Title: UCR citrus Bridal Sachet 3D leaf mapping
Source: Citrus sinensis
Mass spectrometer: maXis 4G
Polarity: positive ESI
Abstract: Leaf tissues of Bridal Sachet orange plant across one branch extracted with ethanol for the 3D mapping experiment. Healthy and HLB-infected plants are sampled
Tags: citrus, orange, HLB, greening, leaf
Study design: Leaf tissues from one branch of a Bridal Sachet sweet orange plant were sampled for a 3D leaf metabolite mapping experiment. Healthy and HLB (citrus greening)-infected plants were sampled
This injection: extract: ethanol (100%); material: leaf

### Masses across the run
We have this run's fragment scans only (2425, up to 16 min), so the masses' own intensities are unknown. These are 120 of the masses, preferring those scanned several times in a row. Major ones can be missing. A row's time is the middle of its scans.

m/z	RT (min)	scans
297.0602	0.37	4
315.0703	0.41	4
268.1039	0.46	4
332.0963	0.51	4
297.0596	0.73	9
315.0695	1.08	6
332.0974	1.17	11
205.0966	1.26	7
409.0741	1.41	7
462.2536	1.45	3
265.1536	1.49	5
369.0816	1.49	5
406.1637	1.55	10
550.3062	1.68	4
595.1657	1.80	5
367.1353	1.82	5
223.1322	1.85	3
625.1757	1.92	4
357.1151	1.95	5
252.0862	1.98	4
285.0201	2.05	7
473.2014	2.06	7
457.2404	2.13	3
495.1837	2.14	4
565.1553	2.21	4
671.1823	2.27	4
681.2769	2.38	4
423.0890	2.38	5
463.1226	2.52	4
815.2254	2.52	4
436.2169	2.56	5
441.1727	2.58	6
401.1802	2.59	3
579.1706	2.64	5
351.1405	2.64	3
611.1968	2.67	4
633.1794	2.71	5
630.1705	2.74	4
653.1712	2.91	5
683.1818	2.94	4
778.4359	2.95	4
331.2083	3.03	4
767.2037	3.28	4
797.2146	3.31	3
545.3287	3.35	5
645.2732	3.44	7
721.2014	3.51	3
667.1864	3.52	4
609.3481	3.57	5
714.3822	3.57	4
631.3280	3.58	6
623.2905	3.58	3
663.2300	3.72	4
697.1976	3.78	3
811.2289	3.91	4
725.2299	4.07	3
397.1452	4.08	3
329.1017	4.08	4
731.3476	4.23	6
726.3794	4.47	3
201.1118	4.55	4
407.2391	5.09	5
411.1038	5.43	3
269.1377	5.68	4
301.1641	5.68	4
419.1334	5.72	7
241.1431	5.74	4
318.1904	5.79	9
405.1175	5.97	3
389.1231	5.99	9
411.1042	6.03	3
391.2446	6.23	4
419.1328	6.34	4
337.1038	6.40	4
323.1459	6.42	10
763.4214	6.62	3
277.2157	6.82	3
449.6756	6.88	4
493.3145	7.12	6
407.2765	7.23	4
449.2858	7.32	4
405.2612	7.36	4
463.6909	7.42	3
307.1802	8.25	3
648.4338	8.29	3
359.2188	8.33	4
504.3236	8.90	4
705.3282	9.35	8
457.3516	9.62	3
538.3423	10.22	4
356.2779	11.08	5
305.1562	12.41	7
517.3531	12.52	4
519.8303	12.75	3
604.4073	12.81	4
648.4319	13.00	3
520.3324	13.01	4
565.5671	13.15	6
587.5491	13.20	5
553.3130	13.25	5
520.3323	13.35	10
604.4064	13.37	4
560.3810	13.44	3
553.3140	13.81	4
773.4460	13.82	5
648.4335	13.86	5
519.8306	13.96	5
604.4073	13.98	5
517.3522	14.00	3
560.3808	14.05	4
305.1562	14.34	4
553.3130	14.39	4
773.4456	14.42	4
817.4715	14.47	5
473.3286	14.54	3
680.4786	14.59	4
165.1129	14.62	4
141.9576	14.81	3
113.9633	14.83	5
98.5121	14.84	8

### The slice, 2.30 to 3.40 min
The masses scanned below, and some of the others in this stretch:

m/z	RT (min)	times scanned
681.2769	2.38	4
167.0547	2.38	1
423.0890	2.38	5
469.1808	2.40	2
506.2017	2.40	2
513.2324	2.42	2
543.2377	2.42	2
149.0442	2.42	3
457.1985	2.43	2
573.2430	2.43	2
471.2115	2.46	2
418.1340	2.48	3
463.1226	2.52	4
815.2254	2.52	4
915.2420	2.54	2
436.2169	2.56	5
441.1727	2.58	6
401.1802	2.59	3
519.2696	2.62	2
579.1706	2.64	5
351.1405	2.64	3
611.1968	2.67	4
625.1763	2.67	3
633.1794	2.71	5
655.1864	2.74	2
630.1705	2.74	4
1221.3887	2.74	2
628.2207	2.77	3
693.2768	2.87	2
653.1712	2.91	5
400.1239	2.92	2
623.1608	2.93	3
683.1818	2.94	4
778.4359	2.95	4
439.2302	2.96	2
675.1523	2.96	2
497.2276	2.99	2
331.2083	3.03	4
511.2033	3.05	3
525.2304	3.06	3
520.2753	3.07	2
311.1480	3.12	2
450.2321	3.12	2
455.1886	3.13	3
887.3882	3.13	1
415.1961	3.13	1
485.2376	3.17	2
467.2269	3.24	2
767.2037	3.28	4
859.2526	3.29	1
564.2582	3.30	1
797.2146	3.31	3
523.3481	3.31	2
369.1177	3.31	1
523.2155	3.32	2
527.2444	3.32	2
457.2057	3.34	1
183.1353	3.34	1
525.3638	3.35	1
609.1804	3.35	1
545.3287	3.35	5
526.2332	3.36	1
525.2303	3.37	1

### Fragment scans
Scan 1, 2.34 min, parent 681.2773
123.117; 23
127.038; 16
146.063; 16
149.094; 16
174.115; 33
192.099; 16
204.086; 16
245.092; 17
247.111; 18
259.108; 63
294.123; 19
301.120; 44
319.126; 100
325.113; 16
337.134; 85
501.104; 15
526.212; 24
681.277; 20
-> Low-mass fragments fit 123.117 C9H15+.

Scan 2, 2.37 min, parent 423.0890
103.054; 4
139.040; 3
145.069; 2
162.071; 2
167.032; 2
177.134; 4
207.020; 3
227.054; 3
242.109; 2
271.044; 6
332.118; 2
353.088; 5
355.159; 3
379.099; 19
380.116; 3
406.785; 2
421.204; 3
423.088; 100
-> Ion formula probably C17H20NaO11+.
Fragment ions:
- 423.088 = C17H20NaO11+ precursor
- 379.099 = C16H20NaO9+ (loss of CO2)
- 353.088 = C16H17O9+ (loss of CH3NaO2)
- 227.054 = C10H11O6+
- 167.032 = C6H8NaO4+
- 103.054 = C8H7+

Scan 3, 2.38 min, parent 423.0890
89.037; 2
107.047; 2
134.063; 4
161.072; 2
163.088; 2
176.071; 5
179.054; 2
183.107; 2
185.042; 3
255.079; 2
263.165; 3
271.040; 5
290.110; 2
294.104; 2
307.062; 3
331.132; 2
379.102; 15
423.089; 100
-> Ion formula probably C17H20NaO11+. This scan alone may not settle the call.
Fragment ions:
- 423.089 = C17H20NaO11+ precursor
- 379.102 = C16H20NaO9+ (loss of CO2)
- 271.040 = C9H12NaO8+
- 185.042 = C6H10NaO5+
- 179.054 = C6H11O6+
- 107.047 = C5H8NaO+

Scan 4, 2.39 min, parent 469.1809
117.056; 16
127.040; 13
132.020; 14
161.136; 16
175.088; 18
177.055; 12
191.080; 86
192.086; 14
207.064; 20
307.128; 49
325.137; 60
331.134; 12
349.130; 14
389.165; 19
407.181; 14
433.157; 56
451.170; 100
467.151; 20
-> Tentative formulas, best first: C21H29N2O10+, score 0.49; C25H29N2O5S+, score 0.09. Losses from the precursor: H2O to 451.170, 2 H2O to 433.157, C6H10O5 to 307.128.

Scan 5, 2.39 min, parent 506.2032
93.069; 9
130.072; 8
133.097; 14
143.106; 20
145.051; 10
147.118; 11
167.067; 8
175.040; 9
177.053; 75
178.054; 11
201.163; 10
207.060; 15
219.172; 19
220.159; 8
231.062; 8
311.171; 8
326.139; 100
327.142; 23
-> C25H32NO10+; most likely C25H31NO10 as [M+H]+. No structure assigned. This scan alone may not settle the call.
Fragment ions:
- 326.139 = C19H20NO4+
- 219.172 = C15H23O+
- 201.163 = C15H21+
- 177.053 = C10H9O3+
- 147.118 = C11H15+
- 143.106 = C8H15O2+
- 93.069 = C7H9+

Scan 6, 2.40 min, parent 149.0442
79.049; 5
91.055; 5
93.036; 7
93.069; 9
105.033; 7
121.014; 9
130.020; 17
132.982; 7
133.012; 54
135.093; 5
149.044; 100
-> Ion formula probably C5H9O5+. This scan alone may not settle the call.
Possible structures for C5H8O5 [M+H]+ (probability):
- 0.13 Ribono-1,4-lactone, O=C1OC(CO)C(O)C1O
- 0.87 something else
Fragment ions:
- 149.044 = C5H9O5+ precursor
- 133.012 = C4H5O5+ (loss of CH4)
- 121.014 = C3H5O5+ (loss of C2H4)

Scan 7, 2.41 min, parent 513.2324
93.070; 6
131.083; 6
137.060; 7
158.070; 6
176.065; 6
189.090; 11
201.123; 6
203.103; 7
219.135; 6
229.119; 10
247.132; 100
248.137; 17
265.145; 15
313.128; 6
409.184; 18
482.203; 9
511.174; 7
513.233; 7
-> Ion formula probably C25H37O11+.
Fragment ions:
- 513.233 = C25H37O11+ precursor
- 409.184 = C21H29O8+
- 313.128 = C15H21O7+
- 265.145 = C15H21O4+
- 247.132 = C15H19O3+
- 229.119 = C15H17O2+
- 189.090 = C12H13O2+
- 137.060 = C8H9O2+
- 93.070 = C7H9+

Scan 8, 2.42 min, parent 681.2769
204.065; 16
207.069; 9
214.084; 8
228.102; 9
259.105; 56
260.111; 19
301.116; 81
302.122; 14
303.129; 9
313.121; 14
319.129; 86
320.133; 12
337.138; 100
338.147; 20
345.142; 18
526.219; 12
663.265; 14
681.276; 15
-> Tentative formulas, best first: C34H41N4O11+, score 0.14; C39H41N2O9+, score 0.08. Losses from the precursor: H2O to 663.265.

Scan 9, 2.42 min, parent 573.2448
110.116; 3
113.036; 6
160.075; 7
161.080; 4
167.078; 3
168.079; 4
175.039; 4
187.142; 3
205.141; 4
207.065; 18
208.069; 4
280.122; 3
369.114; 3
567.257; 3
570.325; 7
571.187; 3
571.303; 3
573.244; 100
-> Ion formula probably C29H37N2O10+. This scan alone may not settle the call.
Fragment ions:
- 573.244 = C29H37N2O10+ precursor
- 369.114 = C17H21O9+
- 207.065 = C11H11O4+
- 205.141 = C10H21O4+
- 187.142 = C9H19N2O2+
- 175.039 = C10H7O3+
- 168.079 = C12H10N+
- 161.080 = C7H13O4+
- 160.075 = C10H10NO+

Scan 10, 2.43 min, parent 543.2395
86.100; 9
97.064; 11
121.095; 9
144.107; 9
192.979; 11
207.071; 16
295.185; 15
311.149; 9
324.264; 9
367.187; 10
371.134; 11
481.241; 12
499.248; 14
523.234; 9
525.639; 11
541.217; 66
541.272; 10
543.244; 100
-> Losses from the precursor: HF to 523.234, CO2 to 499.248.

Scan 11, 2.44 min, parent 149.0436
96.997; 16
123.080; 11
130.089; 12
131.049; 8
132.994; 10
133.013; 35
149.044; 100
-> Ion formula probably C5H9O5+. This scan alone may not settle the call.

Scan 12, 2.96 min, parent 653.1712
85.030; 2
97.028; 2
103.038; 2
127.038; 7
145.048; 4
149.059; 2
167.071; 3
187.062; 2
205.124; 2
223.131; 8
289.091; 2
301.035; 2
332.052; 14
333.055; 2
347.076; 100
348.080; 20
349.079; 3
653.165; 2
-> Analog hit: Spinacetin 3-gentiobioside | COc1cc(-c2oc3cc(O)c(OC)c(O)c3c(=O)c2OC2OC(COC3OC(CO)C(O)C(O)C3O)C(O)C(O)C2O)ccc1O | [M+H]+ | delta -18.0106 | -H2O. That gives C29H33O17+. The formula is firmer than the structure.
Fragment ions:
- 653.165 = C29H33O17+ precursor
- 347.076 = C17H15O8+
- 145.048 = C6H9O4+
- 127.038 = C6H7O3+
- 97.028 = C5H5O2+

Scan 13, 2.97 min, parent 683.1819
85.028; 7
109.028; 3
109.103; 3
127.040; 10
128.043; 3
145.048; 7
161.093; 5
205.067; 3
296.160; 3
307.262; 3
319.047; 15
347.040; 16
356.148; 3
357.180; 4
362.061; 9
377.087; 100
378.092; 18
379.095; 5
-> C30H35O18+; most likely C30H34O18 as [M+H]+. No structure assigned.
Fragment ions:
- 377.087 = C18H17O9+
- 347.040 = C16H11O9+
- 319.047 = C8H15O13+
- 145.048 = C6H9O4+
- 127.040 = C6H7O3+
- 85.028 = C4H5O2+

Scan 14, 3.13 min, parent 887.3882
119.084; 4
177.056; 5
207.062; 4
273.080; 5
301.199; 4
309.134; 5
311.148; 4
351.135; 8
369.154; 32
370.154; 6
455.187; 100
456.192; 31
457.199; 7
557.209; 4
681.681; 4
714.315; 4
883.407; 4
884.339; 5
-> Ion formula probably C40H64NaO20+.
Fragment ions:
- 557.209 = C22H37O16+
- 369.154 = C18H25O8+
- 309.134 = C16H21O6+
- 273.080 = C8H17O10+
- 177.056 = C10H9O3+

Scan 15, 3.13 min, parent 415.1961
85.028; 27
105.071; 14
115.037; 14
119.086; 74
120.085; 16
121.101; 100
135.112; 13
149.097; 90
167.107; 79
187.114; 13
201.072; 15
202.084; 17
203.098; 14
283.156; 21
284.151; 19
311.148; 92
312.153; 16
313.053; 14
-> The ion is C20H31O9+. This scan alone may not settle the call.
Fragment ions:
- 311.148 = C16H23O6+
- 167.107 = C10H15O2+
- 149.097 = C10H13O+
- 121.101 = C9H13+
- 119.086 = C9H11+
- 115.037 = C5H7O3+
- 105.071 = C8H9+
- 85.028 = C4H5O2+

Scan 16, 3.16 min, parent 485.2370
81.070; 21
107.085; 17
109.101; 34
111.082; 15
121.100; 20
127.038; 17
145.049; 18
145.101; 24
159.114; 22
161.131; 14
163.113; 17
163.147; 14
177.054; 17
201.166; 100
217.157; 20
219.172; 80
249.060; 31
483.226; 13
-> Ion formula probably C24H37O10+.
Fragment ions:
- 249.060 = C9H13O8+
- 219.172 = C15H23O+
- 217.157 = C15H21O+
- 177.054 = C10H9O3+
- 163.147 = C12H19+
- 161.131 = C12H17+
- 145.101 = C11H13+
- 145.049 = C6H9O4+
- 127.038 = C6H7O3+
- 121.100 = C9H13+
- 109.101 = C8H13+
- 107.085 = C8H11+
- 81.070 = C6H9+

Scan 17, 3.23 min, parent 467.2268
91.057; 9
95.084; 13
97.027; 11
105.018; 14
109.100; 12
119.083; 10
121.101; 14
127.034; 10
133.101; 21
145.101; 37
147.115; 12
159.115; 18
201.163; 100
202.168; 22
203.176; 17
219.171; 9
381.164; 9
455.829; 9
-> Ion formula probably C24H35O9+.
Fragment ions:
- 201.163 = C15H21+
- 159.115 = C12H15+
- 147.115 = C11H15+
- 145.101 = C11H13+
- 133.101 = C10H13+
- 121.101 = C9H13+
- 109.100 = C8H13+
- 105.018 = C3H5O4+
- 97.027 = C5H5O2+
- 95.084 = C7H11+

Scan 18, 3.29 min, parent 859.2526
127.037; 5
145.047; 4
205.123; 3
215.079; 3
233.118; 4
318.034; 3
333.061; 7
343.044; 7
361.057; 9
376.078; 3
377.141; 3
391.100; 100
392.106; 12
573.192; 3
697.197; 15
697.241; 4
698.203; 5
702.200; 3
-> C37H47O23+; most likely C37H46O23 as [M+H]+. No structure assigned.
Fragment ions:
- 697.197 = C31H37O18+
- 391.100 = C19H19O9+
- 343.044 = C17H11O8+
- 333.061 = C16H13O8+
- 233.118 = C14H17O3+

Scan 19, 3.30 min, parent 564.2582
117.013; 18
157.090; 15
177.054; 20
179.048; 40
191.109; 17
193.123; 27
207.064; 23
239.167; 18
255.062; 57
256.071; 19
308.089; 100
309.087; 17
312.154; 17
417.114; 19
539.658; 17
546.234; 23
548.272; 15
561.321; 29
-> No confident match or formula.

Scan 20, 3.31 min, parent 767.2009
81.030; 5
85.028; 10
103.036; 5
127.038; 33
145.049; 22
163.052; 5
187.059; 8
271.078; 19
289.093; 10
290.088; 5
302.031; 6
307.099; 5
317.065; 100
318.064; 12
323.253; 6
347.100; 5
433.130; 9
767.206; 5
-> C34H39O20+; most likely C34H38O20 as [M+H]+. No structure assigned.
Possible structures for C34H38O20 [M+H]+ (probability):
- 0.11 COc1cc(-c2oc3cc(O)cc(O)c3c(=O)c2OC2OC(COC(=O)CC(C)(O)CC(=O)O)C(O)C(O)C2OC2OC(C)C(=O)C(O)C2O)ccc1O (in silico)
- 0.89 something else
Fragment ions:
- 767.206 = C34H39O20+ precursor
- 317.065 = C16H13O7+
- 307.099 = C12H19O9+
- 289.093 = C12H17O8+
- 271.078 = C12H15O7+
- 187.059 = C8H11O5+
- 145.049 = C6H9O4+
- 127.038 = C6H7O3+
- 85.028 = C4H5O2+

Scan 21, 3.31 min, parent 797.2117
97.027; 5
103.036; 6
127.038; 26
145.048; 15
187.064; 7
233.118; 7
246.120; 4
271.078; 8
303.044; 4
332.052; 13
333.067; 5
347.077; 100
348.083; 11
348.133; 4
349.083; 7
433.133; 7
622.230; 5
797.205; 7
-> C35H41O21+; most likely C35H40O21 as [M+H]+. No structure assigned.
Fragment ions:
- 797.205 = C35H41O21+ precursor
- 433.133 = C18H25O12+
- 347.077 = C17H15O8+
- 271.078 = C12H15O7+
- 233.118 = C14H17O3+
- 145.048 = C6H9O4+
- 127.038 = C6H7O3+
- 97.027 = C5H5O2+

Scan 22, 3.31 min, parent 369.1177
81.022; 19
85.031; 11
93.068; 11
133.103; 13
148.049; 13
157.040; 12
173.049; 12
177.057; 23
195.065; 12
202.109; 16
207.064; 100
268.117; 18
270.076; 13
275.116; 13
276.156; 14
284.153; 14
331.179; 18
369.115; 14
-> The ion is C17H21O9+. This scan alone may not settle the call. Some main peaks are unassigned, so the spectrum may be mixed.

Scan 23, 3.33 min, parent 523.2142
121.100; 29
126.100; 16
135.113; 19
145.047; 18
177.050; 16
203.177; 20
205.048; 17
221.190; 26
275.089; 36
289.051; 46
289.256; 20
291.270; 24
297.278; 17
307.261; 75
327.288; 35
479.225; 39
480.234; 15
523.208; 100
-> Ion formula probably C24H36NaO11+.
Fragment ions:
- 523.208 = C24H36NaO11+ precursor
- 479.225 = C23H36NaO9+ (loss of CO2)
- 289.051 = C9H14NaO9+
- 221.190 = C15H25O+
- 177.050 = C8H10NaO3+
- 145.047 = C4H10NaO4+
- 121.100 = C9H13+

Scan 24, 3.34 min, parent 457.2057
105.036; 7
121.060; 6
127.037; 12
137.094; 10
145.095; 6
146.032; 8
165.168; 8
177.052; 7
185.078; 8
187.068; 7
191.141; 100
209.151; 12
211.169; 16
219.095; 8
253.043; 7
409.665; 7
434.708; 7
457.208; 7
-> Ion formula probably C22H33O10+.
Fragment ions:
- 457.208 = C22H33O10+ precursor
- 211.169 = C13H23O2+
- 209.151 = C13H21O2+
- 191.141 = C13H19O+
- 137.094 = C9H13O+
- 127.037 = C6H7O3+

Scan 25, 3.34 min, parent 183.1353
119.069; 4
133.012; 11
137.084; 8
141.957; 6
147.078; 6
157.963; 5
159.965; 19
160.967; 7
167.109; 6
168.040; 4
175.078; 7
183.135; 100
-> Ion formula probably C9H20NaO2+. This ion alone may not settle the call.

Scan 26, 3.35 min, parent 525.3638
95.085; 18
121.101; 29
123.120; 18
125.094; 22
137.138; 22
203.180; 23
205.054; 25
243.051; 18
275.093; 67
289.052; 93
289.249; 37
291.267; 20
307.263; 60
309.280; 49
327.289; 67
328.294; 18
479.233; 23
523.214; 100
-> Ion formula probably C26H53O10+. This scan alone may not settle the call.

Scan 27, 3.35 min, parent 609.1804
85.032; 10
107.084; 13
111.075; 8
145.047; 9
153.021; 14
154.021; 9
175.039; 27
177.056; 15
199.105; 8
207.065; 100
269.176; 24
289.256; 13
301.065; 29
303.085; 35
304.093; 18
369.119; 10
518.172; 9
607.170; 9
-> Ion formula probably C28H33O15+.
Fragment ions:
- 369.119 = C17H21O9+
- 303.085 = C16H15O6+
- 269.176 = C15H25O4+
- 207.065 = C11H11O4+
- 175.039 = C10H7O3+
- 107.084 = C8H11+

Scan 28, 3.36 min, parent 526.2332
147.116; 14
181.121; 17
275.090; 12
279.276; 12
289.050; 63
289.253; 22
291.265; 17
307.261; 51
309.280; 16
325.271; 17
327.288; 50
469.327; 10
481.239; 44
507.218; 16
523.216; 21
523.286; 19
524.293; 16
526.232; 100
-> Ion formula probably C24H38NaO11+. What was isolated is the M+1 isotope of that ion.

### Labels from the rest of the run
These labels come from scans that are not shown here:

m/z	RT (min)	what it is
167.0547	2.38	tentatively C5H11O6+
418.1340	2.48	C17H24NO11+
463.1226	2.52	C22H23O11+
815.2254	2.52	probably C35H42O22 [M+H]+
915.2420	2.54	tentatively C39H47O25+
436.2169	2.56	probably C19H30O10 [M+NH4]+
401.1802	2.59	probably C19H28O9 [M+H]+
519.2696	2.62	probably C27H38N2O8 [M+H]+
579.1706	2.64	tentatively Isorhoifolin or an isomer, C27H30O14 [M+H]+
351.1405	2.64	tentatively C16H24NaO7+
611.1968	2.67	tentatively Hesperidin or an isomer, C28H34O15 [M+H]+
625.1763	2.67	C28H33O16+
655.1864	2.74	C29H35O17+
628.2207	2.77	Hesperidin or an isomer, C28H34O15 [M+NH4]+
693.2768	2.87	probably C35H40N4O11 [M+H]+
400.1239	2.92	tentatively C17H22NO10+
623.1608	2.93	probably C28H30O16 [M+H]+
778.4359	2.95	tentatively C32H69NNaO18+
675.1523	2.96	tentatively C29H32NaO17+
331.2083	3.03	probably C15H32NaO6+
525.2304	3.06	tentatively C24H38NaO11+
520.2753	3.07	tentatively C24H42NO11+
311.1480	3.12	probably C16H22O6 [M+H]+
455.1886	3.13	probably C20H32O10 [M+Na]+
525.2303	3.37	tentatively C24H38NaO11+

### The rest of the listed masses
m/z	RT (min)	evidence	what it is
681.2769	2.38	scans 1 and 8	unlabelled
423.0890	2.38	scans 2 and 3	tentatively C17H20NaO11+
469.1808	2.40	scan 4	unlabelled
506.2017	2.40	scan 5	probably C25H31NO10 [M+H]+
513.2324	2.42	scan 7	tentatively C25H37O11+
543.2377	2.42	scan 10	unlabelled
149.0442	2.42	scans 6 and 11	tentatively C5H9O5+
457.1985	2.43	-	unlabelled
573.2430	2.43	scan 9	tentatively C29H37N2O10+
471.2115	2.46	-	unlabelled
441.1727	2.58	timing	probably [M+Na]+ of the molecule that gives 436.2169 (C19H30O10)
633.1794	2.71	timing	probably [M+Na]+ of the molecule that gives 628.2207 (Hesperidin or an isomer)
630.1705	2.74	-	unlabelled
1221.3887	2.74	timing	probably [2M+H]+ of the molecule that gives 628.2207 (Hesperidin or an isomer)
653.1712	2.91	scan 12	C29H33O17+
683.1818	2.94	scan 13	probably C30H34O18 [M+H]+
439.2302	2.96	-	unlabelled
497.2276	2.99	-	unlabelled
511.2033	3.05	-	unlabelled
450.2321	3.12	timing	probably [M+NH4]+ of the molecule that gives 455.1886 (C20H32O10)
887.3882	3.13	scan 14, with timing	probably [2M+Na]+ of the molecule that gives 455.1886 (C20H32O10)
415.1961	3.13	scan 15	probably C20H31O9+
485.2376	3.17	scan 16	tentatively C24H37O10+
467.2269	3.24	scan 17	tentatively C24H35O9+
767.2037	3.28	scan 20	probably C34H38O20 [M+H]+
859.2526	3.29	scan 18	probably C37H46O23 [M+H]+
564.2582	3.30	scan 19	unlabelled
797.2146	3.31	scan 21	probably C35H40O21 [M+H]+
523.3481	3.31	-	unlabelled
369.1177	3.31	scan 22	probably C17H21O9+ (the spectrum may be mixed)
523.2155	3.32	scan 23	tentatively C24H36NaO11+
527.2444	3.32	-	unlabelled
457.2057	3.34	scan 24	tentatively C22H33O10+
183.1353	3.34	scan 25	tentatively C9H20NaO2+
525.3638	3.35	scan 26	tentatively C26H53O10+
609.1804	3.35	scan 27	tentatively C28H33O15+
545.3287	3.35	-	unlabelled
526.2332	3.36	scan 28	perhaps an isotope peak of C24H38NaO11+

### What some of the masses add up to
- At 2.56 min, 2 masses probably come from one molecule, C19H30O10: 436.2169 [M+NH4]+ and 441.1727 [M+Na]+.
- At 2.77 min, 3 masses probably come from one molecule, Hesperidin or an isomer (C28H34O15): 628.2207 [M+NH4]+, 633.1794 [M+Na]+ and 1221.3887 [2M+H]+.
- At 3.13 min, 3 masses probably come from one molecule, C20H32O10: 455.1886 [M+Na]+, 450.2321 [M+NH4]+ and 887.3882 [2M+Na]+.